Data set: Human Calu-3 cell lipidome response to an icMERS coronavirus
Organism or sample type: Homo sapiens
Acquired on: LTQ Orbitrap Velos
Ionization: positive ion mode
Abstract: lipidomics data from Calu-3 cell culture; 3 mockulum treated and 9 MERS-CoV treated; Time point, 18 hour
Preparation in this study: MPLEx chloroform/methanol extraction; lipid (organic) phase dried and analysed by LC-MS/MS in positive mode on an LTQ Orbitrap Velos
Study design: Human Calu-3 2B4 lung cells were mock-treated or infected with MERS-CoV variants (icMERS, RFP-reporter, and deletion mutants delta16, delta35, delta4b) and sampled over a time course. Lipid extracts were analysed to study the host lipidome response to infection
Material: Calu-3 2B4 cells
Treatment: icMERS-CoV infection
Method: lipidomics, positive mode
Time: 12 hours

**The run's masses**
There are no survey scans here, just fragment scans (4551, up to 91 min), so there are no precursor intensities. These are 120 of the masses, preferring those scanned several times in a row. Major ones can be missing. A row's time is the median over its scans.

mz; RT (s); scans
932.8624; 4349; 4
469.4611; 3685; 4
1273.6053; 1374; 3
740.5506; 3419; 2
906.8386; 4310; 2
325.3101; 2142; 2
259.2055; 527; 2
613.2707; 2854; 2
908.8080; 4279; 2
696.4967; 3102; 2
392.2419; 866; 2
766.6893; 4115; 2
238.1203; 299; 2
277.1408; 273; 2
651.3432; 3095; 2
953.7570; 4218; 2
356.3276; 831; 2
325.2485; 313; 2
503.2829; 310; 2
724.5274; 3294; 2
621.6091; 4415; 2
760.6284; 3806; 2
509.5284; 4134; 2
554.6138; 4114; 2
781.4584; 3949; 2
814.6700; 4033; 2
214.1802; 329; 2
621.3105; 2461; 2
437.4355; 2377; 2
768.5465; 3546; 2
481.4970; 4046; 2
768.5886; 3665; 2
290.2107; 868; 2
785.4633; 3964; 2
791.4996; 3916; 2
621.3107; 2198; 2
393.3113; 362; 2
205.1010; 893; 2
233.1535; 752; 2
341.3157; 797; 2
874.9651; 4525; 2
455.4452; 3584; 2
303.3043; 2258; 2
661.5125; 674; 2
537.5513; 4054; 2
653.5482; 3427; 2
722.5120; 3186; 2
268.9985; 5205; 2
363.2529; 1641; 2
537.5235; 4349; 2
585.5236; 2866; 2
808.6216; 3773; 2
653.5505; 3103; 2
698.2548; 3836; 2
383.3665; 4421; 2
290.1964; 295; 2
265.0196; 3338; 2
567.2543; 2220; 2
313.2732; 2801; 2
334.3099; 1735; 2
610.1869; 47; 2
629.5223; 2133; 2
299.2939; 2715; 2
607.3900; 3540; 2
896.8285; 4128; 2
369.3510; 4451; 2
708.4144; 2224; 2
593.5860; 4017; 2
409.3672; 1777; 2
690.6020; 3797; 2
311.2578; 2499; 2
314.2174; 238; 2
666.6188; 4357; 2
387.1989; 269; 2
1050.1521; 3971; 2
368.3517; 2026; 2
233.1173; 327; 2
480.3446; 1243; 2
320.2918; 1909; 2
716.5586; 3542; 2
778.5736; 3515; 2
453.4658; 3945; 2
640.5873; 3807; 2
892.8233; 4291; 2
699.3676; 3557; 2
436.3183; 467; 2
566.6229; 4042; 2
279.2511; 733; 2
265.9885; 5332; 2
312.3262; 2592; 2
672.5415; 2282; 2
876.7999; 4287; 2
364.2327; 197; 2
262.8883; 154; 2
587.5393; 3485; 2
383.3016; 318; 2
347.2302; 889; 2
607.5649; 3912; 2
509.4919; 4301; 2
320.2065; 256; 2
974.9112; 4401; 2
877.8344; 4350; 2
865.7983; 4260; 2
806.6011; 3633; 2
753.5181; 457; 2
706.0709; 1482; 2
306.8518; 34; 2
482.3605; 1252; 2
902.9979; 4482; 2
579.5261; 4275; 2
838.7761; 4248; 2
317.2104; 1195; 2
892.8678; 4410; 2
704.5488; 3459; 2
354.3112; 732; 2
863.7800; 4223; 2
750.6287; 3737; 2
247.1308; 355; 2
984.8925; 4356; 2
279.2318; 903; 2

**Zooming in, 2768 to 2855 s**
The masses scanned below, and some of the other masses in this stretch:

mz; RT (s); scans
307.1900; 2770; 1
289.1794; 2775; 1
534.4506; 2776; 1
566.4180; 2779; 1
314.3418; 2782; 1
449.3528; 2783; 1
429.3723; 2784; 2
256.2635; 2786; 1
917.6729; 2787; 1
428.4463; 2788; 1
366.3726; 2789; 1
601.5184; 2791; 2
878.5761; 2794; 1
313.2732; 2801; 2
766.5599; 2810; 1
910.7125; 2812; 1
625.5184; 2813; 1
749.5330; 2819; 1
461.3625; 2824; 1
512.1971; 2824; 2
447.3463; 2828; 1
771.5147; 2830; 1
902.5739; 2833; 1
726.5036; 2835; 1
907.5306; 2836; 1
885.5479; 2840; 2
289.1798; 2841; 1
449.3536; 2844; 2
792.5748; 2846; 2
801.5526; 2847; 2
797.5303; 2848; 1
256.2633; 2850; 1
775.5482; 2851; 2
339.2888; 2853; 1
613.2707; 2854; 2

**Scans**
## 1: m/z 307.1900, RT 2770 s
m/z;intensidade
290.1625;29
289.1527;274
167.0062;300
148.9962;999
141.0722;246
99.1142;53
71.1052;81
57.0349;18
Best ion formula, uncertain: C18H27O4+. This scan alone may not settle the call. Much of the strong signal is not assigned to this ion.

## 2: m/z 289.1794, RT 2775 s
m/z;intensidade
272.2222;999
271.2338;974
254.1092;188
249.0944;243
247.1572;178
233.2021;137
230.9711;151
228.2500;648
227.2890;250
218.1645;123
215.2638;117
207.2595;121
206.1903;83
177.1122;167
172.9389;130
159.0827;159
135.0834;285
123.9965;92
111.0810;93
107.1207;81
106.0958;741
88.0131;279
Best ion formula, uncertain: C18H25O3+. This scan alone may not settle the call. Much of the strong signal is not assigned to this ion.

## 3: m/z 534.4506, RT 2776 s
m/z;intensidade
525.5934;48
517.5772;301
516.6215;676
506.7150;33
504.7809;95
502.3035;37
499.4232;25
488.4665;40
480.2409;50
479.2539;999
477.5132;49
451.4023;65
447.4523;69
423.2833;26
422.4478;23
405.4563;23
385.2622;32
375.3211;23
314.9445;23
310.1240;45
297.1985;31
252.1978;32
Best ion formula, uncertain: C33H60NO4+. This scan alone may not settle the call. Much of the strong signal is not assigned to this ion.

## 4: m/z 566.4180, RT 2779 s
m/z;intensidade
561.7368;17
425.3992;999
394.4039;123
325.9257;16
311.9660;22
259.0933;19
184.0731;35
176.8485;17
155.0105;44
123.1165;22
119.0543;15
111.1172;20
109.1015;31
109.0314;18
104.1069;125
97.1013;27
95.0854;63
lysophosphatidylethanolamine; LPE 24:0; C29H60NO7P; [M+H]+. The spectrum gives chain length, not branching or attachment site.
Peak assignments:
  95.0854 = C7H11+
  155.0105 = C3H8O5P+
  394.4039 = C26H52NO+
  425.3992 = C27H53O3+

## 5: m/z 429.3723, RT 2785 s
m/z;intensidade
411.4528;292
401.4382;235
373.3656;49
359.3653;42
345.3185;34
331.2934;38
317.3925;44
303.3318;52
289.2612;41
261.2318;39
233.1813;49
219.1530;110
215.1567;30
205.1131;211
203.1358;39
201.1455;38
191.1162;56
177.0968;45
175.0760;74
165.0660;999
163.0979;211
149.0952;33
Composition C29H49O2+; not identified further. This scan alone may not settle the call. Much of the strong signal is not assigned to this ion.

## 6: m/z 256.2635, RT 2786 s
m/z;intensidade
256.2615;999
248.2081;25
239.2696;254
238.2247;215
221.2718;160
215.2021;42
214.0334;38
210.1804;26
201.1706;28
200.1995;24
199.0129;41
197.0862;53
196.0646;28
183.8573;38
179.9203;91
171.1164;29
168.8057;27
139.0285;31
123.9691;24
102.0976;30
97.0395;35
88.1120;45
By mass alone: 88.1120 C5H14N+.

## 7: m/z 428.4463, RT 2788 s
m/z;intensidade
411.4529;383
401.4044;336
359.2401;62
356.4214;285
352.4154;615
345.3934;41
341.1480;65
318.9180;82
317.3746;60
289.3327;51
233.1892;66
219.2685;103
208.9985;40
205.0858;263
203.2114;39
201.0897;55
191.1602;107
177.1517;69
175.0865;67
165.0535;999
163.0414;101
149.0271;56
Composition C27H58NO2+; not identified further. This scan alone may not settle the call.

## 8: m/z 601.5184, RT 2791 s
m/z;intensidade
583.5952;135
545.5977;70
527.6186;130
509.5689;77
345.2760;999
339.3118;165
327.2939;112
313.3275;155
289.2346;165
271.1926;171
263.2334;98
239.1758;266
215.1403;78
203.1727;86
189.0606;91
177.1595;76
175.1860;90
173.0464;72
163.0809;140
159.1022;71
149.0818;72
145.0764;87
Best ion formula, uncertain: C39H69O4+.

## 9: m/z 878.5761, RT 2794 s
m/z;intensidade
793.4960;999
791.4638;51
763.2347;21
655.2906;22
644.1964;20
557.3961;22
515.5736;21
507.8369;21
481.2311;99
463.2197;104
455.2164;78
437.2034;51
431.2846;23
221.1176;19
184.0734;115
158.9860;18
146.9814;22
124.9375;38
Best ion formula, uncertain: C45H85NO13P+. Another ion of the same compound would help confirm this.

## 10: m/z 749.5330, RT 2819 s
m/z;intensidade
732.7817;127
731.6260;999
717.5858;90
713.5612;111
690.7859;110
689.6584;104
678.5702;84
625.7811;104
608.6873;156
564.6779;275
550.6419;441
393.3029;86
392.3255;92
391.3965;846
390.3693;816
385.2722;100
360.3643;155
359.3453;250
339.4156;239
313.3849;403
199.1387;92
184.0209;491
Best ion formula, uncertain: C40H78O10P+. This scan alone may not settle the call. Much of the strong signal is not assigned to this ion.

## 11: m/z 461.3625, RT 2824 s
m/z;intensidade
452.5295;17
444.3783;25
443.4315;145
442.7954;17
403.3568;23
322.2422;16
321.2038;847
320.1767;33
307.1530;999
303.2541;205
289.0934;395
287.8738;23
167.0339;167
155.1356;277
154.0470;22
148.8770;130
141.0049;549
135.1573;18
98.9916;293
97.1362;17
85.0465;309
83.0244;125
Composition C29H49O4+; not identified further. This scan alone may not settle the call. Much of the strong signal is not assigned to this ion.

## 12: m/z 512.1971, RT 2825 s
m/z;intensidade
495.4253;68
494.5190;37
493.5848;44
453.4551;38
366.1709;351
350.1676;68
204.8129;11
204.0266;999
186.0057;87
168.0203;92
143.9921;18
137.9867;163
Tentatively globo-H, CC(=O)NC1C(O)OC(CO)C(O)C1OC1OC(CO)C(O)C(O)C1OC1OC(C)C(O)C(O)C1O or a related isomer (C20H35NO15, [M+H-H2O]+). This scan alone may not settle the call.
Chance of each structure for C20H35NO15 [M+H-H2O]+:
  globo-H, CC(=O)NC1C(O)OC(CO)C(O)C1OC1OC(CO)C(O)C(O)C1OC1OC(C)C(O)C(O)C1O, p=0.28
  Glycan Le-X Trisaccharide, CC(=O)NC1C(O)OC(CO)C(OC2OC(CO)C(O)C(O)C2O)C1OC1OC(C)C(O)C(O)C1O, p=0.07
  Glycan Le-A Trisaccharide, CC(=O)NC1C(O)OC(CO)C(OC2OC(C)C(O)C(O)C2O)C1OC1OC(CO)C(O)C(O)C1O, p=0.05
  something else, p=0.60
Peak assignments:
  204.0266 = C7H8O7+•

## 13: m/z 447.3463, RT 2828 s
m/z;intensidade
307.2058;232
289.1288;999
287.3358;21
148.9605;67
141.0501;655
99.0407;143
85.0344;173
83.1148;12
Best ion formula, uncertain: C28H47O4+. This scan alone may not settle the call. Much of the strong signal is not assigned to this ion.

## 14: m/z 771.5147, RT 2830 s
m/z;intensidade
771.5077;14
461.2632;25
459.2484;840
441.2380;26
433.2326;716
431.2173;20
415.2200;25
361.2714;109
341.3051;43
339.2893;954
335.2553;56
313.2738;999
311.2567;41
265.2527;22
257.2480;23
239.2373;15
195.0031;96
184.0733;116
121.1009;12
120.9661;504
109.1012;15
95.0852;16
Best ion formula, uncertain: C40H77NaO10P+.
Peak assignments:
  195.0031 = C3H9NaO6P+
  311.2567 = C17H36NaO3+
  313.2738 = C19H37O3+
  335.2553 = C19H36NaO3+
  339.2893 = C21H39O3+
  341.3051 = C21H41O3+
  361.2714 = C21H38NaO3+
  433.2326 = C19H39NaO7P+
  459.2484 = C21H41NaO7P+
  771.5077 = C40H77NaO10P+ (precursor)

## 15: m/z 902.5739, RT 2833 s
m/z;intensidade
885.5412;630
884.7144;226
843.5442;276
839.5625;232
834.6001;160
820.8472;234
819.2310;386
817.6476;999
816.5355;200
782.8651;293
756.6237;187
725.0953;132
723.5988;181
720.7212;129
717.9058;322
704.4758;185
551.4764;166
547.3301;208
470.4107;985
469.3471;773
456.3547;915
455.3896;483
Composition C47H85NO13P+; not identified further. Another ion of the same compound would help confirm this.

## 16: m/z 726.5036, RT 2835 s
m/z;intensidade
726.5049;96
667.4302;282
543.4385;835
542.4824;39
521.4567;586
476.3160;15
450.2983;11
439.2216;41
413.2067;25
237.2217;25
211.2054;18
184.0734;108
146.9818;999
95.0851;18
C38H74NNaO8P+; most likely C38H74NO8P as [M+Na]+. No structure assigned.
Peak assignments:
  146.9818 = C2H5NaO4P+
  439.2216 = C21H37NaO6P+
  521.4567 = C33H61O4+
  543.4385 = C33H60NaO4+
  667.4302 = C35H65NaO8P+ (loss of C3H9N)
  726.5049 = C38H74NNaO8P+ (precursor)

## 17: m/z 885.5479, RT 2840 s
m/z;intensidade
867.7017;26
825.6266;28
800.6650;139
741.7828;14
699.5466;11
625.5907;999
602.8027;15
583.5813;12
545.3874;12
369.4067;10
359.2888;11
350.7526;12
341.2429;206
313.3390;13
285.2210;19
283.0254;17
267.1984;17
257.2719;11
C47H82O13P+; most likely C47H81O13P as [M+H]+. No structure assigned. Likely class: Glycerophospholipids. This scan alone may not settle the call.
Peak assignments:
  625.5907 = C43H77O2+

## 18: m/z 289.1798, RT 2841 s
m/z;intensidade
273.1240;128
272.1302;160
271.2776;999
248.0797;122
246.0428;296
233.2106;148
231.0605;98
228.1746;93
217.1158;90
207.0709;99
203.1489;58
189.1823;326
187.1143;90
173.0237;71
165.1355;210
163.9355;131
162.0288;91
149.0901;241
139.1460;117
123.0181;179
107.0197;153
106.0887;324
Best ion formula, uncertain: C18H25O3+. This scan alone may not settle the call. Much of the strong signal is not assigned to this ion.

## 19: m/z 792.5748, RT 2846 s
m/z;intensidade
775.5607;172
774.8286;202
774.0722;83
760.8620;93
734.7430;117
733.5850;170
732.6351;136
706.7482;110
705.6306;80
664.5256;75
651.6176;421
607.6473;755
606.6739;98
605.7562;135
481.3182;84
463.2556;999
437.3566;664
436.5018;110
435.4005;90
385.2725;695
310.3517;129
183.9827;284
Best ion formula, uncertain: C42H83NO10P+.

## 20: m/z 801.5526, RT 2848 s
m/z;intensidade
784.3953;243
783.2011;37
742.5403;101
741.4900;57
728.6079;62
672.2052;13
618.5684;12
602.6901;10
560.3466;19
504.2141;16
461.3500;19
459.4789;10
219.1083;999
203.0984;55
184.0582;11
Best ion formula, uncertain: C48H73N4O6+. Another ion of the same compound would help confirm this.
Peak assignments:
  219.1083 = C7H15N4O4+

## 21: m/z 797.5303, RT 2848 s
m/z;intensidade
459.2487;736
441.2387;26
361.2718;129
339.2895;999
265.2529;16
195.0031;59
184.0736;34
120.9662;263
Best ion formula, uncertain: C42H79NaO10P+.
Peak assignments:
  195.0031 = C3H9NaO6P+
  339.2895 = C21H39O3+
  361.2718 = C21H38NaO3+
  459.2487 = C21H41NaO7P+

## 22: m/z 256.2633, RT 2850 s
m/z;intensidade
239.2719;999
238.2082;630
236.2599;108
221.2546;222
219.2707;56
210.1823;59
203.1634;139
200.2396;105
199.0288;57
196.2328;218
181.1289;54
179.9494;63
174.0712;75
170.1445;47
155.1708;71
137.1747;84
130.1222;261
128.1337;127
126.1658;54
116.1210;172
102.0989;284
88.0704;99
Best ion formula, uncertain: C16H34NO+.

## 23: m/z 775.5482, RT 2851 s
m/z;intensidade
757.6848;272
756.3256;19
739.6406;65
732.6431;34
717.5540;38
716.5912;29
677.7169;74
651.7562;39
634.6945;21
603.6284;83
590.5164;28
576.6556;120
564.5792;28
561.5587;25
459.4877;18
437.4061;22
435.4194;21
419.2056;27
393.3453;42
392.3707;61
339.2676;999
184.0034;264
Best ion formula, uncertain: C42H80O10P+. This scan alone may not settle the call.
Peak assignments:
  339.2676 = C24H35O+

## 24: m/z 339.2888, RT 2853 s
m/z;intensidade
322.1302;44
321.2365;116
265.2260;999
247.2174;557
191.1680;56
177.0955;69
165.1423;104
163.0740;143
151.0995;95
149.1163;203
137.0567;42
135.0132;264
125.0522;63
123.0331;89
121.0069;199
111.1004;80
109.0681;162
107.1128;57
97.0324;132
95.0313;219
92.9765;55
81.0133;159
Composition C21H39O3+; not identified further. This scan alone may not settle the call. Much of the strong signal is not assigned to this ion.

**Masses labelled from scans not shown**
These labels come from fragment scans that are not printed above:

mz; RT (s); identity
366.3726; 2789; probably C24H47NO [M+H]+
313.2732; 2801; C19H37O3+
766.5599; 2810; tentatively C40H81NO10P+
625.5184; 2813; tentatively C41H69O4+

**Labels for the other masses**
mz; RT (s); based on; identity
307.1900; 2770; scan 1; tentatively C18H27O4+ (the spectrum may be mixed)
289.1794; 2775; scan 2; tentatively C18H25O3+ (the spectrum may be mixed)
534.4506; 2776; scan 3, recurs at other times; tentatively C33H60NO4+ (the spectrum may be mixed) (perhaps background, or a peak's tail)
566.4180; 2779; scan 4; LPE 24:0, C29H60NO7P [M+H]+
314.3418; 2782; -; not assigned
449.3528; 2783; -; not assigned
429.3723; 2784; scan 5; probably C29H49O2+ (the spectrum may be mixed)
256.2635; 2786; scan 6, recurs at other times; not assigned (perhaps background, or a peak's tail)
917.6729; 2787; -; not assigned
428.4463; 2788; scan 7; probably C27H58NO2+
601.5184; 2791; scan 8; tentatively C39H69O4+
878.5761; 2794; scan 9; tentatively C45H85NO13P+
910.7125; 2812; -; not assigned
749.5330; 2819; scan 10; tentatively C40H78O10P+ (the spectrum may be mixed)
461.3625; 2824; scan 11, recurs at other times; probably C29H49O4+ (the spectrum may be mixed) (perhaps background, or a peak's tail)
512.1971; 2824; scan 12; tentatively globo-H or an isomer, C20H35NO15 [M+H-H2O]+
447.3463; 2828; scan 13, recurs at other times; tentatively C28H47O4+ (the spectrum may be mixed) (perhaps background, or a peak's tail)
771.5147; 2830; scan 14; tentatively C40H77NaO10P+
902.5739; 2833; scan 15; probably C47H85NO13P+
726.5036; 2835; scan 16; probably C38H74NO8P [M+Na]+
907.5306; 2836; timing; probably [M+Na]+ of the molecule that gives 885.5479 (C47H81O13P)
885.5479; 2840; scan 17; probably C47H81O13P [M+H]+
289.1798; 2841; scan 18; tentatively C18H25O3+ (the spectrum may be mixed)
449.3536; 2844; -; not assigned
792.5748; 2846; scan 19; tentatively C42H83NO10P+
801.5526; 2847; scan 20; tentatively C48H73N4O6+
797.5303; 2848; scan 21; tentatively C42H79NaO10P+
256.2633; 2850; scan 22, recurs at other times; tentatively C16H34NO+ (perhaps background, or a peak's tail)
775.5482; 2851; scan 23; tentatively C42H80O10P+
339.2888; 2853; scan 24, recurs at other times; probably C21H39O3+ (the spectrum may be mixed) (perhaps background, or a peak's tail)
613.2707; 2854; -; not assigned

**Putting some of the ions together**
- At 2840 s, 2 masses probably come from one molecule, C47H81O13P: 885.5479 [M+H]+ and 907.5306 [M+Na]+.